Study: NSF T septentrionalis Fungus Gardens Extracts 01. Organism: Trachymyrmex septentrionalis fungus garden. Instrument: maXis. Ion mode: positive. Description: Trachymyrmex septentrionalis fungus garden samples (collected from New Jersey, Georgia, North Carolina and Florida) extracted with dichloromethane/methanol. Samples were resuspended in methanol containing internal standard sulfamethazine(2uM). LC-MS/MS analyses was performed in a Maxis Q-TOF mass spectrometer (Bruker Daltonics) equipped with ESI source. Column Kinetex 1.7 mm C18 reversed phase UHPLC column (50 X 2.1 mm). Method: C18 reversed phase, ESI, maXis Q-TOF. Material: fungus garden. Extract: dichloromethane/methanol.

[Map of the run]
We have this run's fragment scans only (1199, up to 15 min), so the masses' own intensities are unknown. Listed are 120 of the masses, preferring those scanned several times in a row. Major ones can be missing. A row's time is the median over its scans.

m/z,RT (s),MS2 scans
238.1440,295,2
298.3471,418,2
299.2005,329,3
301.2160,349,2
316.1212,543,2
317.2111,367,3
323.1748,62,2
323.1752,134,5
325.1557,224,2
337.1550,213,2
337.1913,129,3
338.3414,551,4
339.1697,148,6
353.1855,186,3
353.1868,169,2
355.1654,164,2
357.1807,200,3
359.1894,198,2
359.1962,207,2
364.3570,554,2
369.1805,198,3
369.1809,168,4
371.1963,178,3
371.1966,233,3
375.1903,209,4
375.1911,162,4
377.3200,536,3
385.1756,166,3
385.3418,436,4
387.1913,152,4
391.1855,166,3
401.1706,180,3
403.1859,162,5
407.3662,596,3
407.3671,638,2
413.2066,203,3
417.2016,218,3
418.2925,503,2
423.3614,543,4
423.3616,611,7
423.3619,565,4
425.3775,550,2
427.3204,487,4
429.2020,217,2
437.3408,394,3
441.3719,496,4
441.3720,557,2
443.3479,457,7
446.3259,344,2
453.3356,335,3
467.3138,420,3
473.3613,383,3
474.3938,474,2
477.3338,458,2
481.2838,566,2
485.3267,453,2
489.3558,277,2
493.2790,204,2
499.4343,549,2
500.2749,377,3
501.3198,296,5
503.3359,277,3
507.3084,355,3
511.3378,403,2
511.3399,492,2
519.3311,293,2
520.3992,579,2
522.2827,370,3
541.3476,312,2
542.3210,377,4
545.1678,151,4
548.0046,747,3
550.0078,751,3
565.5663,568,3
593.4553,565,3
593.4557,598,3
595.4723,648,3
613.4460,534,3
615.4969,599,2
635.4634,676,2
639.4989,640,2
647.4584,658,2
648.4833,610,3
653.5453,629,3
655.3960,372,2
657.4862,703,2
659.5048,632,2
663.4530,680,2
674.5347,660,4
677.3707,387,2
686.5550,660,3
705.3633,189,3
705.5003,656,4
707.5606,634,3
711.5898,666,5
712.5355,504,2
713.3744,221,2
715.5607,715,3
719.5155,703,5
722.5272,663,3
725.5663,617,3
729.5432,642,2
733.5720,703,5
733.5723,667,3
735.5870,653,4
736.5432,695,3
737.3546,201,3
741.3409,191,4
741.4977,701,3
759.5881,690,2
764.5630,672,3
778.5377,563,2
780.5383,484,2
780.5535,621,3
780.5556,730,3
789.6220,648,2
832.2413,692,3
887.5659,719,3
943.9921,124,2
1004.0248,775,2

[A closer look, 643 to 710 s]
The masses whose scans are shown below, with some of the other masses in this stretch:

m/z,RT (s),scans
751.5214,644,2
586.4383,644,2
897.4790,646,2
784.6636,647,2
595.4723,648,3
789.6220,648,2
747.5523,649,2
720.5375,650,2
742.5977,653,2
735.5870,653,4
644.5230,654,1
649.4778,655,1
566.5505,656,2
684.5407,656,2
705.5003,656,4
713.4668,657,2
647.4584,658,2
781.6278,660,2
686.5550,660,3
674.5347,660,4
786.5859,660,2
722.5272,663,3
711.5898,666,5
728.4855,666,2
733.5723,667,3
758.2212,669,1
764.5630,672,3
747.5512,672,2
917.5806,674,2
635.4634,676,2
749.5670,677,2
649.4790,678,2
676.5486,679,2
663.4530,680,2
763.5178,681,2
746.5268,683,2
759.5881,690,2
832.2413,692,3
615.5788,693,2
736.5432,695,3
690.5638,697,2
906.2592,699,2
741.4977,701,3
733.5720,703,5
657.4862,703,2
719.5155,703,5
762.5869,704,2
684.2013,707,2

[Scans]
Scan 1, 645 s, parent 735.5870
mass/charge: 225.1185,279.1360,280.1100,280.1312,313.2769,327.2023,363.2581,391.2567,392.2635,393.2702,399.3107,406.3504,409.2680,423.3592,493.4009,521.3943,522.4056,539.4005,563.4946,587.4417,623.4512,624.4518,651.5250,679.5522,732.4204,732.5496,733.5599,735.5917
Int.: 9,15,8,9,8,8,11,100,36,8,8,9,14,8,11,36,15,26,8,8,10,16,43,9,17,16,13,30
Best ion formula, uncertain: C43H79N2O7+. Estimated probability 0.54.
Annotated peaks:
- 392.2635 C19H38NO7+
- 399.3107 C23H43O5+
- 406.3504 C22H48NO5+
- 409.2680 C22H37N2O5+
- 423.3592 C25H47N2O3+
- 493.4009 C29H53N2O4+
- 521.3943 C30H53N2O5+
- 679.5522 C41H75O7+ (C2H4N2 lost)
- 735.5917 precursor

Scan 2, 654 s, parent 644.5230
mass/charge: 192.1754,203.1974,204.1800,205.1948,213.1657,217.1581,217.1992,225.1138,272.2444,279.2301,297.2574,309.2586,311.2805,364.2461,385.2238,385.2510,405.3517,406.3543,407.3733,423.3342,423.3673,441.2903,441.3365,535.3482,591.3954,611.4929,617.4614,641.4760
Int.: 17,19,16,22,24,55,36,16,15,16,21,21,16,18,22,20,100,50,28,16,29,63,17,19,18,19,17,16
Best ion formula, uncertain: C40H70NO5+.

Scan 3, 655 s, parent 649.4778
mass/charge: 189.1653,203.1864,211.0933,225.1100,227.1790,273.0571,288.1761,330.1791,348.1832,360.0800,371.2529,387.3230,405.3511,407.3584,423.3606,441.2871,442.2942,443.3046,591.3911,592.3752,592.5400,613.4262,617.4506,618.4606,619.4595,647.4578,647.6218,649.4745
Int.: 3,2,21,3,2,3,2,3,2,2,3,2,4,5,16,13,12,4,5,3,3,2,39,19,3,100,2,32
Best ion formula, uncertain: C40H66NaO5+. This ion alone may not settle the call.

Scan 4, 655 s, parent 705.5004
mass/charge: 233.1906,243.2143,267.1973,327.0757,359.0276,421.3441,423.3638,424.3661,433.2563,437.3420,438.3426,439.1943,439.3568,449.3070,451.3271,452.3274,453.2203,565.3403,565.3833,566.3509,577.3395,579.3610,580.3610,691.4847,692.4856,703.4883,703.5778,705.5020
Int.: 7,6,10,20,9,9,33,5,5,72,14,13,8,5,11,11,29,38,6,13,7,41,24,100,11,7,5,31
Best ion formula, uncertain: C45H70O4P+. A better scan would help confirm this.

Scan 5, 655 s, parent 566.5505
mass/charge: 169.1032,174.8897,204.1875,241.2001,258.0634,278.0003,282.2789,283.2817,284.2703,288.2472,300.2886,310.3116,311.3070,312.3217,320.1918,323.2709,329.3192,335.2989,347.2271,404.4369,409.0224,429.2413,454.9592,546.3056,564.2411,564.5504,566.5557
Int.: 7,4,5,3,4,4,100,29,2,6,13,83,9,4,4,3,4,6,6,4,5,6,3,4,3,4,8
C36H72NO3+; most likely C36H71NO3 as [M+H]+. No structure assigned. Estimated probability 0.95. Likely class: Fatty Acyls.
Ranked candidates for C36H71NO3 [M+H]+:
- CCCCCCCCCCCCCCCCCC(=O)NCCOC(=O)CCCCCCCCCCCCCCC (in silico) 0.08
- CCCCCCCCCCCCCCCCCC(=O)OCCNC(=O)CCCCCCCCCCCCCCC (in silico) 0.06
- N-hexadecanoyl-N-(2-hydroxyethyl)octadecanamide, CCCCCCCCCCCCCCCCCC(=O)N(CCO)C(=O)CCCCCCCCCCCCCCC 0.05
- none of these 0.81
Annotated peaks:
- 282.2789 C18H36NO+
- 300.2886 C18H38NO2+
- 310.3116 C20H40NO+
- 566.5557 precursor

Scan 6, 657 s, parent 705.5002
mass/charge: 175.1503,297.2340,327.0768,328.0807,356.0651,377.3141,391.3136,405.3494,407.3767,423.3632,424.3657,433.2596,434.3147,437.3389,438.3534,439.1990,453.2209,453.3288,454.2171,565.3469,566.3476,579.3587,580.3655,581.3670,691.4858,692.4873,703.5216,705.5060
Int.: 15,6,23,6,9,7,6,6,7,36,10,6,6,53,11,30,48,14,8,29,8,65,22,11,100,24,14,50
Best ion formula, uncertain: C45H70O4P+. A better scan would help confirm this. Estimated probability 0.78.
Ranked candidates for C45H69O4P [M+H]+:
- tris(2-nonylphenyl) phosphate, CCCCCCCCCc1ccccc1OP(=O)(Oc1ccccc1CCCCCCCCC)Oc1ccccc1CCCCCCCCC 0.15
- tris(4-nonylphenyl) phosphate, CCCCCCCCCc1ccc(OP(=O)(Oc2ccc(CCCCCCCCC)cc2)Oc2ccc(CCCCCCCCC)cc2)cc1 0.04
- none of these 0.81
Annotated peaks:
- 327.0768 C18H16O4P+
- 423.3632 C30H47O+
- 579.3587 C36H52O4P+
- 580.3655 C36H53O4P+•
- 691.4858 C44H68O4P+ (CH2 lost)
- 705.5060 precursor

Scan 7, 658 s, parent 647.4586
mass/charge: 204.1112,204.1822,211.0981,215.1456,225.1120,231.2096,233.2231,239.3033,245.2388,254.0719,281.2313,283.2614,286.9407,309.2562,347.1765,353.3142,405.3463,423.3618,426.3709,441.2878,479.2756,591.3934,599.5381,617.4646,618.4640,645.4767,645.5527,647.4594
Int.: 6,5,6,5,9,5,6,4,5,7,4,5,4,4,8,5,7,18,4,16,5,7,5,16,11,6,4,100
Best ion formula, uncertain: C42H64O3P+. A better scan would help confirm this.

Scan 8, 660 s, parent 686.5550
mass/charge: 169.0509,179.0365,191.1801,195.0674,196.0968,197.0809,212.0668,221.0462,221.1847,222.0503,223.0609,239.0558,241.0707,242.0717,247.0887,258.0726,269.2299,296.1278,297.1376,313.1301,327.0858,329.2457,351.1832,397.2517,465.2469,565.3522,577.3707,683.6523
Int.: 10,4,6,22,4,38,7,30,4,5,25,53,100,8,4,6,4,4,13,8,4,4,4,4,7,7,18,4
Best ion formula, uncertain: C39H76NO8+. A better scan would help confirm this. Estimated probability 0.82.
Annotated peaks:
- 191.1801 C14H23+
- 195.0674 C13H9NO+•
- 196.0968 C10H14NO3+
- 197.0809 C10H13O4+
- 223.0609 C11H11O5+
- 239.0558 C11H11O6+
- 241.0707 C11H13O6+

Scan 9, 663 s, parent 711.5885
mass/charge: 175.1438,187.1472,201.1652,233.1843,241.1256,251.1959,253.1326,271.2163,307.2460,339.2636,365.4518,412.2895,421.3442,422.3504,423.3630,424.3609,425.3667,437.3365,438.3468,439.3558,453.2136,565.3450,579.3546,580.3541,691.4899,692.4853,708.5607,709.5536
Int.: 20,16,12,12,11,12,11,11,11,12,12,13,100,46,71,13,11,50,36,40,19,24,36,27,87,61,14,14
Best ion formula, uncertain: C46H79O5+. A better scan would help confirm this. Some main peaks are unassigned, so the spectrum may be mixed.

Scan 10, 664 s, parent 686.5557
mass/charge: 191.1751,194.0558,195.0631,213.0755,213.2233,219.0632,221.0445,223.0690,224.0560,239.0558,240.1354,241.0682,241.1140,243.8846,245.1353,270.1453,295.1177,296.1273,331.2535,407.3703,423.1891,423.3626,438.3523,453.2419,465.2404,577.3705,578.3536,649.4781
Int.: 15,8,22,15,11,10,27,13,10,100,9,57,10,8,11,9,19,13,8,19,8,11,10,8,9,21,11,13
Best ion formula, uncertain: C39H76NO8+. A better scan would help confirm this.

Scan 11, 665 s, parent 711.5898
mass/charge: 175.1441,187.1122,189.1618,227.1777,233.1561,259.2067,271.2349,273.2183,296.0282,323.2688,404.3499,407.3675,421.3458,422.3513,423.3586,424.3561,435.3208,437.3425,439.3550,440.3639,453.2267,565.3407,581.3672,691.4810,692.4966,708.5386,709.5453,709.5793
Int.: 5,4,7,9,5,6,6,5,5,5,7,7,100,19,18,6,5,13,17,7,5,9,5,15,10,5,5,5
Best ion formula, uncertain: C46H79O5+. Estimated probability 0.79.
Annotated peaks:
- 187.1122 C13H15O+
- 407.3675 C30H47+
- 421.3458 C30H45O+
- 437.3425 C30H45O2+
- 439.3550 C30H47O2+

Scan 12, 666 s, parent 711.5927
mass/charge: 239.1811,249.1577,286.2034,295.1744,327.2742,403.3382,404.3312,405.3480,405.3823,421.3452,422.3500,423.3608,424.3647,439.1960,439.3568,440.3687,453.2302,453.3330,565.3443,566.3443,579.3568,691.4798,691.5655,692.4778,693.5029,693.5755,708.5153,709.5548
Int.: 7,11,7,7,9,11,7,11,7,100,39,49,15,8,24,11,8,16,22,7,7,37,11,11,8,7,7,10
Best ion formula, uncertain: C46H79O5+.

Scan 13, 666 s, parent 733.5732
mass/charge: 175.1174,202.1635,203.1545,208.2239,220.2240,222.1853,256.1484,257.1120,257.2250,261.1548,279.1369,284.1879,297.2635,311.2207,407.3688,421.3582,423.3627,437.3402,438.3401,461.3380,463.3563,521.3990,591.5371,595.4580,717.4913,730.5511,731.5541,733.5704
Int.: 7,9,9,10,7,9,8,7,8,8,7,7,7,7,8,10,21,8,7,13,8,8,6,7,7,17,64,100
Best ion formula, uncertain: C46H78NaO5+. This ion alone may not settle the call.

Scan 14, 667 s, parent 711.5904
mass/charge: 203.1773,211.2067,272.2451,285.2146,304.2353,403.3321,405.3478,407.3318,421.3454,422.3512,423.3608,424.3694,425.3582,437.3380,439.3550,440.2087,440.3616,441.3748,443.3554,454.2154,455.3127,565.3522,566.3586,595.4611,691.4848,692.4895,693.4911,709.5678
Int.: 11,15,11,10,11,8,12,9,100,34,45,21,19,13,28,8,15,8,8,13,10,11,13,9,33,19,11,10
Best ion formula, uncertain: C46H79O5+.

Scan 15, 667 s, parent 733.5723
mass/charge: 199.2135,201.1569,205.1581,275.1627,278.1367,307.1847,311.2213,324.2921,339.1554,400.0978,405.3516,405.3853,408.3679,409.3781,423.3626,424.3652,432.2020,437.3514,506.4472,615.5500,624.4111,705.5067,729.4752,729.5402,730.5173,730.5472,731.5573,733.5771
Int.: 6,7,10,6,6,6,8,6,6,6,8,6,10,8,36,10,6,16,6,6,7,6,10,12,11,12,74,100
Best ion formula, uncertain: C46H78NaO5+. This ion alone may not settle the call.

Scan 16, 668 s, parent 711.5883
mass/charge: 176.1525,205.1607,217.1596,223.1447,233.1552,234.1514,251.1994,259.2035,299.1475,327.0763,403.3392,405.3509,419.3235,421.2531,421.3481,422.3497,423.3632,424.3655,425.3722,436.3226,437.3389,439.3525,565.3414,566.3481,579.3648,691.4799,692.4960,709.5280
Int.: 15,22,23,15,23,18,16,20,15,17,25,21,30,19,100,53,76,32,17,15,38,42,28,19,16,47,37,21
Best ion formula, uncertain: C46H79O5+. A better scan would help confirm this. Some main peaks are unassigned, so the spectrum may be mixed.

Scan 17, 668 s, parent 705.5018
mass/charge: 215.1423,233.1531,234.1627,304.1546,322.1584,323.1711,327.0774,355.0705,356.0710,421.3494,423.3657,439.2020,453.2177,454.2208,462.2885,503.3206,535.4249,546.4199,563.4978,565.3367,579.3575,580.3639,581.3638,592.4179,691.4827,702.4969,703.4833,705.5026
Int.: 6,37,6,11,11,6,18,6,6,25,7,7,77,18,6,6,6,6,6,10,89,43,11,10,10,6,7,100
Best ion formula, uncertain: C45H70O4P+. A better scan would help confirm this. Estimated probability 0.71.
Ranked candidates for C45H69O4P [M+H]+:
- tris(4-nonylphenyl) phosphate, CCCCCCCCCc1ccc(OP(=O)(Oc2ccc(CCCCCCCCC)cc2)Oc2ccc(CCCCCCCCC)cc2)cc1 0.05
- tris(2-nonylphenyl) phosphate, CCCCCCCCCc1ccccc1OP(=O)(Oc1ccccc1CCCCCCCCC)Oc1ccccc1CCCCCCCCC 0.05
- none of these 0.90
Annotated peaks:
- 215.1423 C15H19O+
- 327.0774 C18H16O4P+
- 439.2020 C26H32O4P+
- 453.2177 C27H34O4P+
- 535.4249 C33H60O3P+
- 579.3575 C36H52O4P+
- 691.4827 C44H68O4P+ (CH2 lost)
- 705.5026 precursor

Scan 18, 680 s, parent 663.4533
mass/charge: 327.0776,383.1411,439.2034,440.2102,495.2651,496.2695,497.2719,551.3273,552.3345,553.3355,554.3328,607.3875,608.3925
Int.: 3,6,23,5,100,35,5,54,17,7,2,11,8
Putatively Tris(2,4-di-tert-butylphenyl)phosphate (C42H63O4P, [M+H]+): CC(C)(C)c1ccc(OP(=O)(Oc2ccc(C(C)(C)C)cc2C(C)(C)C)Oc2ccc(C(C)(C)C)cc2C(C)(C)C)c(C(C)(C)C)c1 Regioisomers cannot be ruled out by MS2. (Organic phosphoric acids and derivatives).
Annotated peaks:
- 327.0776 C18H16O4P+
- 383.1411 C22H24O4P+
- 439.2034 C26H32O4P+
- 495.2651 C30H40O4P+
- 551.3273 C34H48O4P+
- 552.3345 C34H49O4P+•

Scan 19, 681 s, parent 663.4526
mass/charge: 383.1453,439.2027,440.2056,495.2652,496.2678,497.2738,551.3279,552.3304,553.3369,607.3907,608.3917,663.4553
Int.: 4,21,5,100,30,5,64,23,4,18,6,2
Putatively Tris(2,4-di-tert-butylphenyl)phosphate (C42H63O4P, [M+H]+): CC(C)(C)c1ccc(OP(=O)(Oc2ccc(C(C)(C)C)cc2C(C)(C)C)Oc2ccc(C(C)(C)C)cc2C(C)(C)C)c(C(C)(C)C)c1 Regioisomers cannot be ruled out by MS2. Compound class: Organic phosphoric acids and derivatives.
Annotated peaks:
- 439.2027 C26H32O4P+
- 495.2652 C30H40O4P+
- 551.3279 C34H48O4P+
- 607.3907 C38H56O4P+ (C4H8 lost)
- 663.4553 precursor

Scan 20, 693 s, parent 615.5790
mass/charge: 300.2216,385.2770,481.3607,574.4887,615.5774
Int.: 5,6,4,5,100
Best ion formula, uncertain: C38H76N2NaO2+. This ion alone may not settle the call.

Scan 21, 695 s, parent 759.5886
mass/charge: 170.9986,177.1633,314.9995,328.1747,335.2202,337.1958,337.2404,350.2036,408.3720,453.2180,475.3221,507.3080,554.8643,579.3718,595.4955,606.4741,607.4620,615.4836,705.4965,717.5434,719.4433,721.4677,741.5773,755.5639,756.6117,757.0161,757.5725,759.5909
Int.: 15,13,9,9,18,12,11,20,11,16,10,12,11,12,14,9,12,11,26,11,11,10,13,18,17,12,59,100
Precursor loses H2O to 741.5773, C3H6 to 717.5434. Formula: undetermined. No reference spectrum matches.

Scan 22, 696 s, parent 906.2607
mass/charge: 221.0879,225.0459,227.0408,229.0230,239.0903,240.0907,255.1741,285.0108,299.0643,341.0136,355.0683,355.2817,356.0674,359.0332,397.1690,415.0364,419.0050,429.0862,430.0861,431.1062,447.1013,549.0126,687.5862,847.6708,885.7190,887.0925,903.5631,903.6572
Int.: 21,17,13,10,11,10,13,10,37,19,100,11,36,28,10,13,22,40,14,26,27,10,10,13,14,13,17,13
Likely siloxane background ion. A better scan would help confirm this. Estimated probability 0.93.

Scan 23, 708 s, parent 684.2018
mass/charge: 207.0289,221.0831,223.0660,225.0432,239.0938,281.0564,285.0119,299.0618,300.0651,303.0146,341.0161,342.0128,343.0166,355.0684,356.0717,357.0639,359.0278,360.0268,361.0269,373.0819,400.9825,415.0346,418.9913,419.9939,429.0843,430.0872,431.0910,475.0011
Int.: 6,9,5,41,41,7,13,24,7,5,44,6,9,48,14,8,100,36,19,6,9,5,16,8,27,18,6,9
Likely siloxane background ion. Estimated probability 0.95.

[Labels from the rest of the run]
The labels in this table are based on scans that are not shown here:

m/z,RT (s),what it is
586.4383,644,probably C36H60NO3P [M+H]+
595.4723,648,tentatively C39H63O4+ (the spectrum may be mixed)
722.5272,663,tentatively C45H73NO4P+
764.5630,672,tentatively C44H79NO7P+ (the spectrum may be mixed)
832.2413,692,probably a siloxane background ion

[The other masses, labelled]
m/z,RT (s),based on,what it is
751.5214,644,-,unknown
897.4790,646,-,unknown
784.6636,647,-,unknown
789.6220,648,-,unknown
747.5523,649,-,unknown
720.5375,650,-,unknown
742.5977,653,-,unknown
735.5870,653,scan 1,tentatively C43H79N2O7+
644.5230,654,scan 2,tentatively C40H70NO5+
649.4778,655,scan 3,tentatively C40H66NaO5+
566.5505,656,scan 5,probably C36H71NO3 [M+H]+
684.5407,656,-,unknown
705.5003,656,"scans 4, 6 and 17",tentatively C45H70O4P+
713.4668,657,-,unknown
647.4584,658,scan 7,tentatively C42H64O3P+
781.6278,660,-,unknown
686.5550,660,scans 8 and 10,tentatively C39H76NO8+
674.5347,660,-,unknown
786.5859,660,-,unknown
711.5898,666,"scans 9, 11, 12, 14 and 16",tentatively C46H79O5+ (the spectrum may be mixed)
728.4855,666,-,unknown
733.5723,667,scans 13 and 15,tentatively C46H78NaO5+
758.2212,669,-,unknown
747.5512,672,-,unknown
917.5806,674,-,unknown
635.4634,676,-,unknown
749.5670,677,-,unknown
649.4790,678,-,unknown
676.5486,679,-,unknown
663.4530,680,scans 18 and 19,"putatively Tris(2,4-di-tert-butylphenyl)phosphate, C42H63O4P [M+H]+, usually a lab contaminant"
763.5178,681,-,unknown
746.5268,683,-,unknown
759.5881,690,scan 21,unknown
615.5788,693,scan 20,tentatively C38H76N2NaO2+
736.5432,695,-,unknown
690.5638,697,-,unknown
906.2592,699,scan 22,probably a siloxane background ion
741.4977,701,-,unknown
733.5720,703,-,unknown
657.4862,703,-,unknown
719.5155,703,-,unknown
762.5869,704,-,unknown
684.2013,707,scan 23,probably a siloxane background ion